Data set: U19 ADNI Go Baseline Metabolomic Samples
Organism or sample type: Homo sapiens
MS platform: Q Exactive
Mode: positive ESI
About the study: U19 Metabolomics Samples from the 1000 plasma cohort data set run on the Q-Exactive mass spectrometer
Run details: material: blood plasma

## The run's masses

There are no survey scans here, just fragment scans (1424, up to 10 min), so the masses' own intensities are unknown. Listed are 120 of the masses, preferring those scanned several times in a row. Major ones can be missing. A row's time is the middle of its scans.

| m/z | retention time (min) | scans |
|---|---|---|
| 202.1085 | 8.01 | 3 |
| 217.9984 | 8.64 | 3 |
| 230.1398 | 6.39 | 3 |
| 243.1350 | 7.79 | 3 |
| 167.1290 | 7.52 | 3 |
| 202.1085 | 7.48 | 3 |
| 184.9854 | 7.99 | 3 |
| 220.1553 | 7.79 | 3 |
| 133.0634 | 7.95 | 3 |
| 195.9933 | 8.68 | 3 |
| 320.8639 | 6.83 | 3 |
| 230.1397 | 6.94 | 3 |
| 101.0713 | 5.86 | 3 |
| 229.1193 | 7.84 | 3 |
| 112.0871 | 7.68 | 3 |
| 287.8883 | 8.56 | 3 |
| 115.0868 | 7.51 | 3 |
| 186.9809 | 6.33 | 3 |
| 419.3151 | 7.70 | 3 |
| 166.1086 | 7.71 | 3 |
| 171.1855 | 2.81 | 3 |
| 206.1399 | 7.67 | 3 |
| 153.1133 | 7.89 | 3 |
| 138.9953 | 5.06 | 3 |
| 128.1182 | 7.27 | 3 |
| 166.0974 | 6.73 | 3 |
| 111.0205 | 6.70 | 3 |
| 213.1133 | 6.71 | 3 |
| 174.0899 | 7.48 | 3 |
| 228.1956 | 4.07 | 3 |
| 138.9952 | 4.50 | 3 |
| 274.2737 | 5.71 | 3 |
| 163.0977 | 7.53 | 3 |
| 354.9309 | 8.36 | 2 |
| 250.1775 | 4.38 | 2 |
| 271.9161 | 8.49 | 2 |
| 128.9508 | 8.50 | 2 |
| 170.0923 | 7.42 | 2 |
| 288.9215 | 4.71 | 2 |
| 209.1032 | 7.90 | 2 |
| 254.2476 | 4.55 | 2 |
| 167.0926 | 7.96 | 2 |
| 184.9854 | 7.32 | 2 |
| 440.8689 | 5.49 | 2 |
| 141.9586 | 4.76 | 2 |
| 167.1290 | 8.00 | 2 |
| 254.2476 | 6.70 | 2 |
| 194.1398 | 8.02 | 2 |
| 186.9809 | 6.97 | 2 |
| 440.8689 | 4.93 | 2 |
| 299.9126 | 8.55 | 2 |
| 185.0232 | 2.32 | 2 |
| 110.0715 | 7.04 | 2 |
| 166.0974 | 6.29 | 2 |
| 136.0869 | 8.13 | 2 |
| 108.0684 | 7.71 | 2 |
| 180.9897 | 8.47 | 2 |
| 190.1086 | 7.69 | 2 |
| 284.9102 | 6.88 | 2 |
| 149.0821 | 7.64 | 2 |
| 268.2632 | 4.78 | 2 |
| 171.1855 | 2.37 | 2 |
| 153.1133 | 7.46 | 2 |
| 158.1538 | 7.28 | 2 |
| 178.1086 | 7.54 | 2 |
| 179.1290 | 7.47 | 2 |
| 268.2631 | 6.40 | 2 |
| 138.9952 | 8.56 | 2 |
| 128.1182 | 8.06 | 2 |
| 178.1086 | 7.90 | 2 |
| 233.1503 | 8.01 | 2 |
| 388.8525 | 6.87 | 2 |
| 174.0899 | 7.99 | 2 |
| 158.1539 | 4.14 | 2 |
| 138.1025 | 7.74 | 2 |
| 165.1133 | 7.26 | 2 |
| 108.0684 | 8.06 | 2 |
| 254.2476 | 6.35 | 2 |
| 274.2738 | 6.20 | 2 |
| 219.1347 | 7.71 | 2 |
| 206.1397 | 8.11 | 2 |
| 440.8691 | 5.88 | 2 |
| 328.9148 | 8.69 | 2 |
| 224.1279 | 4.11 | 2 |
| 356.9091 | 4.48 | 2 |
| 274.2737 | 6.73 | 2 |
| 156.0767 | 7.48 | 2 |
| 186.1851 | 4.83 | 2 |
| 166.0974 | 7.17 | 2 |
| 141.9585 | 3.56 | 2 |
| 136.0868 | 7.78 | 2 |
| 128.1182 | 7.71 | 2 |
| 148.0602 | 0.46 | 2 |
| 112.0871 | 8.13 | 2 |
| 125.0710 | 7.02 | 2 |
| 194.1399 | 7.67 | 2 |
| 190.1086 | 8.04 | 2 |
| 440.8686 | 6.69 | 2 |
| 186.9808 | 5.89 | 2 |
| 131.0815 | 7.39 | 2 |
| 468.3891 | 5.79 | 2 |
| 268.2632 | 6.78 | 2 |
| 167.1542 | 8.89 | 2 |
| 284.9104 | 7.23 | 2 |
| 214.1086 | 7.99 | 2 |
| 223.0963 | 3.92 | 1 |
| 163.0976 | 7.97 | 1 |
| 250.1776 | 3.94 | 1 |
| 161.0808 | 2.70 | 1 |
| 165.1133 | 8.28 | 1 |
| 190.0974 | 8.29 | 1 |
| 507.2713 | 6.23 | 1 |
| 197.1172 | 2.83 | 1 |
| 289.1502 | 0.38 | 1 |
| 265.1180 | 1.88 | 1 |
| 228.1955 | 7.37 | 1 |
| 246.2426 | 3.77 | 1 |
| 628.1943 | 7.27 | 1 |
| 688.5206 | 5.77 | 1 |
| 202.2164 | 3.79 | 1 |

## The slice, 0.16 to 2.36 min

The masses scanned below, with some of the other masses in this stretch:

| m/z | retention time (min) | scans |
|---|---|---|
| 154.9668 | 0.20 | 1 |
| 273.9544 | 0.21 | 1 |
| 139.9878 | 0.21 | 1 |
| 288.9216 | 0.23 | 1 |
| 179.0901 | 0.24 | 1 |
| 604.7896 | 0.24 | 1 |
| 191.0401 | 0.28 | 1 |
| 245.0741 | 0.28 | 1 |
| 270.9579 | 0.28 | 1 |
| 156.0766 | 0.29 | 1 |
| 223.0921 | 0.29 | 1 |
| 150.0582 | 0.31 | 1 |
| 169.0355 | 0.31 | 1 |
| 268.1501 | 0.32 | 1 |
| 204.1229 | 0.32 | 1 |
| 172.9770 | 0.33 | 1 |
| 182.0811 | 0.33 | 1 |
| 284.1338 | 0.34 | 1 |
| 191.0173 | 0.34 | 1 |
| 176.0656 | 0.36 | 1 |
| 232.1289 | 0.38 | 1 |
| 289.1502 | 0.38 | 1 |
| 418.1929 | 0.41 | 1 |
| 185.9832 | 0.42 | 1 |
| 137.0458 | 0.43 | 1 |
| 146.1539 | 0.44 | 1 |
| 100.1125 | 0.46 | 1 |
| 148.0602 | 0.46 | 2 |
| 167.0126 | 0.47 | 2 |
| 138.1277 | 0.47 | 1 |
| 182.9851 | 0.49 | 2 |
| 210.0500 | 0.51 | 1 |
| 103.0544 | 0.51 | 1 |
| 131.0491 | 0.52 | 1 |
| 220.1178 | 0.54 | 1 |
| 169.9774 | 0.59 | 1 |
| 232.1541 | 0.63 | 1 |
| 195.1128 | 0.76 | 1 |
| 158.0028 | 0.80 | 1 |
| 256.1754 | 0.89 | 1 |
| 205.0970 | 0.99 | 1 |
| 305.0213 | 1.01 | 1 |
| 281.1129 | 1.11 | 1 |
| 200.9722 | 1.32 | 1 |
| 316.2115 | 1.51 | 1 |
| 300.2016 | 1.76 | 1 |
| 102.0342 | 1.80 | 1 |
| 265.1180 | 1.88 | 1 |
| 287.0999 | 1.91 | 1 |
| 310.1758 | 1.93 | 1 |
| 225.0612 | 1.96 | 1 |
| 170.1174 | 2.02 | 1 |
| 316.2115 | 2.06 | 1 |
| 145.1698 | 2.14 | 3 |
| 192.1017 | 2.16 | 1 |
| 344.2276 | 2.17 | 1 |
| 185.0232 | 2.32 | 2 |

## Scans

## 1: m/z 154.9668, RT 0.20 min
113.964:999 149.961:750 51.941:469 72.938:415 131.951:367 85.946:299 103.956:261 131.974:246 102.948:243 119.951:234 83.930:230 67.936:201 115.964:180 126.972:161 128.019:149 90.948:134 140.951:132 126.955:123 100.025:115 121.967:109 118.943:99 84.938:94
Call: Likely inorganic or metal-containing ion. Confidence 0.80.

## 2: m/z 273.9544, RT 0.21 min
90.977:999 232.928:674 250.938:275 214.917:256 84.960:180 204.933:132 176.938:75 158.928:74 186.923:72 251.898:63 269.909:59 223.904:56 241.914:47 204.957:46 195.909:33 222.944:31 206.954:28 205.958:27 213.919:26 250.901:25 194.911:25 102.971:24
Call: Likely inorganic or metal-containing ion. Confidence 0.80.

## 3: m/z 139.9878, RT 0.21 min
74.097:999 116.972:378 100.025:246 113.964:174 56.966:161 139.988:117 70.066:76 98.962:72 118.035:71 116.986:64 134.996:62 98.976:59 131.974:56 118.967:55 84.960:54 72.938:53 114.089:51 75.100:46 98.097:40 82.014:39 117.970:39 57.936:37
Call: Likely inorganic or metal-containing ion. A better scan would help confirm this. Confidence 0.78.

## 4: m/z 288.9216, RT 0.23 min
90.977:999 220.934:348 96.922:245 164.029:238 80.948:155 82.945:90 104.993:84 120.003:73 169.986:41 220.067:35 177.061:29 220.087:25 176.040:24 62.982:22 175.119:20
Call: Likely inorganic or metal-containing ion. Confidence 0.80.

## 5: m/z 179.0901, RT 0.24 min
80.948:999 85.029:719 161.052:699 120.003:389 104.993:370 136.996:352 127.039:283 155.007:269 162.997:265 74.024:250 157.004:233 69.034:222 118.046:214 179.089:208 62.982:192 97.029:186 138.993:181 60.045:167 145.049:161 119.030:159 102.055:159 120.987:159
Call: Fragments with one fitting formula: 102.055 C4H8NO2+.

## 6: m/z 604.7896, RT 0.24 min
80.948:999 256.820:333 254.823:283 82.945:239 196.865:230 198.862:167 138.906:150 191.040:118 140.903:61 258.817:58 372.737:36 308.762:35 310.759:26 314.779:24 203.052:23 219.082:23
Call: Likely inorganic or metal-containing ion. Confidence 0.80.

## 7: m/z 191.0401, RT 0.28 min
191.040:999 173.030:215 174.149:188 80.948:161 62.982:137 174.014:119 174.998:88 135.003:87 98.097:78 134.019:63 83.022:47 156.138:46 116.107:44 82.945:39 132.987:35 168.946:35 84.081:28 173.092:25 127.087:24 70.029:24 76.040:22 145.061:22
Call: Neutral losses: NH3 to 174.014, H2O to 173.030.

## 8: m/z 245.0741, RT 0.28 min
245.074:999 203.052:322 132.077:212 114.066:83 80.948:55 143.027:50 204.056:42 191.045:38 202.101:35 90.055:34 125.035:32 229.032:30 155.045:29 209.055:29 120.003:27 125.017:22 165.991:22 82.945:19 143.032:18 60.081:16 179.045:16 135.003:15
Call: Tentative composition C7H14N2NaO6+.

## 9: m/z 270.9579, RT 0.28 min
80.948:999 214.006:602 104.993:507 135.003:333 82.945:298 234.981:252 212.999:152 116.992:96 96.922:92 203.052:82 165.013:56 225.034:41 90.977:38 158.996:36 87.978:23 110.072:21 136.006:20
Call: Likely inorganic or metal-containing ion. A better scan would help confirm this. Confidence 0.78.

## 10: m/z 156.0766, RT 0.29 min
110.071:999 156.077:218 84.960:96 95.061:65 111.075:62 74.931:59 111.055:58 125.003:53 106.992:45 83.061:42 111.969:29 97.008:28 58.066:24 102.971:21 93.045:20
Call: [M+H]+ of C6H9N3O2, probably histidine, NC(Cc1c[nH]cn1)C(=O)O. Confidence 0.77. Likely class: Carboxylic acids and derivatives.
Ranked candidates for C6H9N3O2 [M+H]+:
  histidine, NC(Cc1c[nH]cn1)C(=O)O 0.77
  something else 0.23
Fragment ions:
  156.077 = precursor
  111.055 = C5H7N2O+ (CH3NO lost)
  110.071 = C5H8N3+ histidine immonium
  95.061 = C5H7N2+ (CH3NO2 lost)
  83.061 = C4H7N2+ (*Cc1c[nH]cn1)

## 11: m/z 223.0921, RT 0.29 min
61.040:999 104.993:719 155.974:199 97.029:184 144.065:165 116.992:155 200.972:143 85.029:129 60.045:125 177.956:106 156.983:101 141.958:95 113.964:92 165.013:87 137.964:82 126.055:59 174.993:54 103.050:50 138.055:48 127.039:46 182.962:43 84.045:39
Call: Tentatively NC(=O)NC1OC(CO)C(O)C(O)C1O (C7H14N2O6, [M+H]+). Confidence 0.55.
Ranked candidates for C7H14N2O6 [M+H]+:
  NC(=O)NC1OC(CO)C(O)C(O)C1O 0.55
  something else 0.45
Fragment ions:
  144.065 = C6H10NO3+ (CH5NO3 lost)
  127.039 = C6H7O3+
  126.055 = C6H8NO2+
  116.992 = C2HN2O4+
  103.050 = C3H7N2O2+
  97.029 = C5H5O2+
  85.029 = C4H5O2+
  60.045 = C2H6NO+

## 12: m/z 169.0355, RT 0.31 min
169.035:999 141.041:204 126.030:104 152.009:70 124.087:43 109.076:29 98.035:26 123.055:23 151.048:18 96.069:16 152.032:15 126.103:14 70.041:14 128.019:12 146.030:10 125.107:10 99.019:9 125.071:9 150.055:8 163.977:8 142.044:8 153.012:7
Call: [M+H]+ of C5H4N4O3, probably Uric acid, O=c1[nH]c(=O)c2[nH]c(O)nc2[nH]1. Confidence 0.79.
Ranked candidates for C5H4N4O3 [M+H]+:
  Uric acid, O=c1[nH]c(=O)c2[nH]c(O)nc2[nH]1 0.79
  2,4-dihydro-1H-pyrazolo[4,3-d]pyrimidine-3,5,7-trione, O=c1[nH]c(=O)c2[nH][nH]c(=O)c2[nH]1 0.05
  something else 0.16
Fragment ions:
  169.035 = precursor
  141.041 = C4H5N4O2+ (CO lost)
  126.030 = C4H4N3O2+ (HNCO lost)
  99.019 = C3H3N2O2+ (C2H2N2O lost)
  98.035 = C3H4N3O+ (C2HNO2 lost)

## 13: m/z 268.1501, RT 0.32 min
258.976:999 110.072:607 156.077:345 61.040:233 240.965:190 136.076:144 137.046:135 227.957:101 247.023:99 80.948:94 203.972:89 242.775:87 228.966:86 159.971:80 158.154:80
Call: Fragments with one fitting formula: 158.154 C9H20NO+, 137.046 C5H5N4O+.

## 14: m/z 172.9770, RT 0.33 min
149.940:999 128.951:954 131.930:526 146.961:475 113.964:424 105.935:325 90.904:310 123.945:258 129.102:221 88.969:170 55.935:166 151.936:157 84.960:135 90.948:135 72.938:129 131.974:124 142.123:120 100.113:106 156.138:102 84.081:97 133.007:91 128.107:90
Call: Likely inorganic or metal-containing ion. Confidence 0.80.

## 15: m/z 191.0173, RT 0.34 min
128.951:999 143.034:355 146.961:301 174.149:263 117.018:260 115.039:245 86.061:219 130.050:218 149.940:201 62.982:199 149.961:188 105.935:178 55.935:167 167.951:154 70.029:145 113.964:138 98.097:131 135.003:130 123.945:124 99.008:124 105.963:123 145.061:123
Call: Elutes with scan 12, and the two masses fit one molecule, C5H4N4O3, as [M+H]+ there and [M+Na]+ here. Without that clue: Likely inorganic or metal-containing ion. A better scan would help confirm this. Confidence 0.78.

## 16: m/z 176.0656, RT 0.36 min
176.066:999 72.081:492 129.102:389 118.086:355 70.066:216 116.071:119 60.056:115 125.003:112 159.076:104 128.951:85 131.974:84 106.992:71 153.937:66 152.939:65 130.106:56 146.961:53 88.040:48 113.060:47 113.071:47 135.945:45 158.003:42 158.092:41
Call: Fragments with one fitting formula: 113.071 C5H9N2O+, 88.040 C3H6NO2+.

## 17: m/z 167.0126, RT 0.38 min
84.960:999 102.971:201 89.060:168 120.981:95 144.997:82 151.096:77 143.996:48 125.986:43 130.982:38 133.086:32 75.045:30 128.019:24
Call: Likely inorganic or metal-containing ion. Confidence 0.80.

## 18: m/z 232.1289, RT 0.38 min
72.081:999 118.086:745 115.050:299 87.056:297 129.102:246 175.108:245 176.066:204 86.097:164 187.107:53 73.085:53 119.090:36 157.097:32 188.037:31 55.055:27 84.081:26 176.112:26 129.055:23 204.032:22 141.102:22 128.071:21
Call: Tentatively Gly-Gly-Val, CC(C)C(NC(=O)CNC(=O)CN)C(=O)O or a related isomer (C9H17N3O4, [M+H]+). Confidence 0.66. Likely class: Carboxylic acids and derivatives.
Fragment ions:
  187.107 = C8H15N2O3+ (CH3NO lost)
  175.108 = C7H15N2O3+ (C2H3NO lost)
  129.102 = C6H13N2O+
  118.086 = C5H12NO2+
  115.050 = C4H7N2O2+
  87.056 = C3H7N2O+
  86.097 = C5H12N+
  72.081 = C4H10N+

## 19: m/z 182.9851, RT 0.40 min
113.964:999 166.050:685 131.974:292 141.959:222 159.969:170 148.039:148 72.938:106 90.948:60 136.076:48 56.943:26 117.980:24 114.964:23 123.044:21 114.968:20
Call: Likely inorganic or metal-containing ion. Confidence 0.80.

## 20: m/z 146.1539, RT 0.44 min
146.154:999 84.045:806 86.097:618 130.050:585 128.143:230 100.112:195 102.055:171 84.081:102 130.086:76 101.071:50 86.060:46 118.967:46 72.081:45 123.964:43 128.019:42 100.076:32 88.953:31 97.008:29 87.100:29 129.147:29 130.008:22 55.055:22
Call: Tentative composition C8H20NO+.

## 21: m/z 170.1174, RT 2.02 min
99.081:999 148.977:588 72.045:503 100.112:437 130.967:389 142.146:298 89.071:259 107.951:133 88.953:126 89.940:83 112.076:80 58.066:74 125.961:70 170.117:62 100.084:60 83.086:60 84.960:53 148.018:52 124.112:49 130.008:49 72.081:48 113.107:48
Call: Ion C9H16NO2+, likely [M+H]+ of C9H15NO2; structure open. Confidence 0.93.
Ranked candidates for C9H15NO2 [M+H]+:
  Diacetone acrylamide, C=CC(=O)NC(C)(C)CC(C)=O 0.24
  N-prop-2-enoylhexanamide, C=CC(=O)NC(=O)CCCCC 0.05
  something else 0.71
Fragment ions:
  170.117 = precursor
  124.112 = C8H14N+ (CH2O2 lost)
  112.076 = C6H10NO+ (C3H6O lost)
  100.112 = C6H14N+ (C3H2O2 lost)
  99.081 = C6H11O+ (C3H5NO lost)
  83.086 = C6H11+ (C3H5NO2 lost)
  72.081 = C4H10N+ (C5H6O2 lost)
  72.045 = C3H6NO+ (C6H10O lost)
  58.066 = C3H8N+

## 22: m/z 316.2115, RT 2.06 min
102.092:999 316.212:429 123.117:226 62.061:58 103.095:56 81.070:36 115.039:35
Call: Ion C16H30NO5+, likely [M+H]+ of C16H29NO5; structure open. Confidence 0.91.
Ranked candidates for C16H29NO5 [M+H]+:
  COC(=O)CCC(=O)OCCN1C(C)(C)CC(O)CC1(C)C 0.11
  CC1(C)CC(OC(=O)CCCC(=O)O)CC(C)(C)N1CCO (in silico) 0.03
  COC(=O)CCC(=O)OC1CC(C)(C)N(CCO)C(C)(C)C1 (in silico) 0.03
  something else 0.83
Fragment ions:
  316.212 = precursor
  123.117 = C9H15+
  102.092 = C5H12NO+
  62.061 = C2H8NO+

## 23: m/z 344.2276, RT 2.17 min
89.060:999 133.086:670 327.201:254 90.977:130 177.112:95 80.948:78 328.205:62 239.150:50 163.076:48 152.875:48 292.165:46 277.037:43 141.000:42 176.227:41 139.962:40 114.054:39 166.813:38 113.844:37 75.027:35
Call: [M+NH4]+ of C14H30O8: heptaethylene glycol, OCCOCCOCCOCCOCCOCCOCCO. Confidence 0.93.
Ranked candidates for C14H30O8 [M+NH4]+:
  heptaethylene glycol, OCCOCCOCCOCCOCCOCCOCCO 0.93
  something else 0.07
Fragment ions:
  327.201 = C14H31O8+ (NH3 lost)
  239.150 = C10H23O6+ (*OCCOCCOCCOCCOCCO)
  177.112 = C8H17O4+ (*CCOCCOCCOCCO)
  163.076 = C10H11O2+
  133.086 = C6H13O3+ (*CCOCCOCCO)
  89.060 = C4H9O2+ (*CCOCCO)

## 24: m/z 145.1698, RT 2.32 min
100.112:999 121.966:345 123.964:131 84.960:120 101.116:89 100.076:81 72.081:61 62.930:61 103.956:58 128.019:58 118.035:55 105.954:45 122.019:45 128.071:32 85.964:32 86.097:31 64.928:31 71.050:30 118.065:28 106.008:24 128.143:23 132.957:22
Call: Ion C8H21N2+, likely [M+H]+ of C8H20N2; structure open. Confidence 0.92.
Ranked candidates for C8H20N2 [M+H]+:
  N,N'-diethylbutane-1,4-diamine, CCNCCCCNCC 0.27
  something else 0.73
Fragment ions:
  100.112 = C6H14N+ (C2H7N lost)
  72.081 = C4H10N+ (C4H11N lost)

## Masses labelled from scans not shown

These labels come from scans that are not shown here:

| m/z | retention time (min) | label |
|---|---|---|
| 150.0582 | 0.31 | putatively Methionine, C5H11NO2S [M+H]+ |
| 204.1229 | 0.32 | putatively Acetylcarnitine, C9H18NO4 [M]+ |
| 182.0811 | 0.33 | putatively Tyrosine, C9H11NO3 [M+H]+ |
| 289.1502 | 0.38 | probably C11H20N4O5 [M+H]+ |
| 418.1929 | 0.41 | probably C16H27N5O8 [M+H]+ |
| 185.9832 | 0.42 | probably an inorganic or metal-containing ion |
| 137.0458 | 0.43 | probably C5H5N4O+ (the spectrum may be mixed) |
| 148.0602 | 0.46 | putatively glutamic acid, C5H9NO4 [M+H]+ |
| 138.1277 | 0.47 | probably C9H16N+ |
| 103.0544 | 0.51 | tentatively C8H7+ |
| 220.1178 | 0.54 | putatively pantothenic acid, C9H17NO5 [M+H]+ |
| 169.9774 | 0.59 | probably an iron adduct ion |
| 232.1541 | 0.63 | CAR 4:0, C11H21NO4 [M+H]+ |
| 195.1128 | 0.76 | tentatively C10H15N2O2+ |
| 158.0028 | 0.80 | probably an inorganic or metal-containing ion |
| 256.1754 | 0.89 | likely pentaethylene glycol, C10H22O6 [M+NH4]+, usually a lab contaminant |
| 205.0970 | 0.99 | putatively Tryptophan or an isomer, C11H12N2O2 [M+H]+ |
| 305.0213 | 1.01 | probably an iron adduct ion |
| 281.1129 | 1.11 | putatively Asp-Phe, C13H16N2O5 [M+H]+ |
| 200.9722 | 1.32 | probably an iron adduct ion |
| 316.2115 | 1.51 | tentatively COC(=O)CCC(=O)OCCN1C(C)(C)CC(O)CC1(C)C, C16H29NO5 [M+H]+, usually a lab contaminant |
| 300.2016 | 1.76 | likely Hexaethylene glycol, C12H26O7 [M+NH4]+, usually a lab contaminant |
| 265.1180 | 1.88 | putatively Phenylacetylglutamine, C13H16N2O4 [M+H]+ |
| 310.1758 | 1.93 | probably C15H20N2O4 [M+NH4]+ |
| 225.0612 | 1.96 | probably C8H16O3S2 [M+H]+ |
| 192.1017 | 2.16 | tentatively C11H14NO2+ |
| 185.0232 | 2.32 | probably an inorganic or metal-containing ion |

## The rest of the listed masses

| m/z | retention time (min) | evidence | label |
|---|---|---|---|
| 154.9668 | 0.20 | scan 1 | probably an inorganic or metal-containing ion |
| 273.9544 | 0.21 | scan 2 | probably an inorganic or metal-containing ion |
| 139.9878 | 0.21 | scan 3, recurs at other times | probably an inorganic or metal-containing ion (perhaps background, or a peak's tail) |
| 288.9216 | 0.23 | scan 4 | probably an inorganic or metal-containing ion |
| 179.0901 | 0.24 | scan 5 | unlabelled |
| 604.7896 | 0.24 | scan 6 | probably an inorganic or metal-containing ion |
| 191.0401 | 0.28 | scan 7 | unlabelled |
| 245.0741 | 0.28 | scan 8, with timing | probably [M+Na]+ of the molecule that gives 223.0921 (tentatively NC(=O)NC1OC(CO)C(O)C(O)C1O) |
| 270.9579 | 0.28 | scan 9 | probably an inorganic or metal-containing ion |
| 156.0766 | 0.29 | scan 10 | likely histidine, C6H9N3O2 [M+H]+ |
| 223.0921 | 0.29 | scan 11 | tentatively NC(=O)NC1OC(CO)C(O)C(O)C1O, C7H14N2O6 [M+H]+ |
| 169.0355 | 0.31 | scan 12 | likely Uric acid, C5H4N4O3 [M+H]+ |
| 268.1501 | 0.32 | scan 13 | unlabelled |
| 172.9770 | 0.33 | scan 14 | probably an inorganic or metal-containing ion |
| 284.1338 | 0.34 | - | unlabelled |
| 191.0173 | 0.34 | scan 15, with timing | probably [M+Na]+ of the molecule that gives 169.0355 (likely Uric acid) |
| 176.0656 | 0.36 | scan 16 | unlabelled |
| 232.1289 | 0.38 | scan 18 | tentatively Gly-Gly-Val or an isomer, C9H17N3O4 [M+H]+ |
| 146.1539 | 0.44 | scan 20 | tentatively C8H20NO+ |
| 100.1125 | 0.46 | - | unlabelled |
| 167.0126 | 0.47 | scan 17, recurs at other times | probably an inorganic or metal-containing ion (perhaps background, or a peak's tail) |
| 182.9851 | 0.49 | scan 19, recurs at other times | probably an inorganic or metal-containing ion (perhaps background, or a peak's tail) |
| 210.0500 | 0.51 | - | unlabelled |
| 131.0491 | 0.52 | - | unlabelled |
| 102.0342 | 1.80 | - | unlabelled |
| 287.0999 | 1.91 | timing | probably [M+Na]+ of the molecule that gives 265.1180 (putatively Phenylacetylglutamine) |
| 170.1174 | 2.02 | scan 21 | probably C9H15NO2 [M+H]+ |
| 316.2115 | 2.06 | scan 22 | probably C16H29NO5 [M+H]+ |
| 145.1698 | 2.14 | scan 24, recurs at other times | probably C8H20N2 [M+H]+ (perhaps background, or a peak's tail) |
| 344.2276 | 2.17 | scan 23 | heptaethylene glycol, C14H30O8 [M+NH4]+, usually a lab contaminant |

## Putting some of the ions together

- At 0.29 min, 2 masses probably come from one molecule, tentatively NC(=O)NC1OC(CO)C(O)C(O)C1O (C7H14N2O6): 223.0921 [M+H]+ and 245.0741 [M+Na]+.
- At 0.31 min, 2 masses probably come from one molecule, likely Uric acid (C5H4N4O3): 169.0355 [M+H]+ and 191.0173 [M+Na]+.
- At 1.88 min, 2 masses probably come from one molecule, putatively Phenylacetylglutamine (C13H16N2O4): 265.1180 [M+H]+ and 287.0999 [M+Na]+.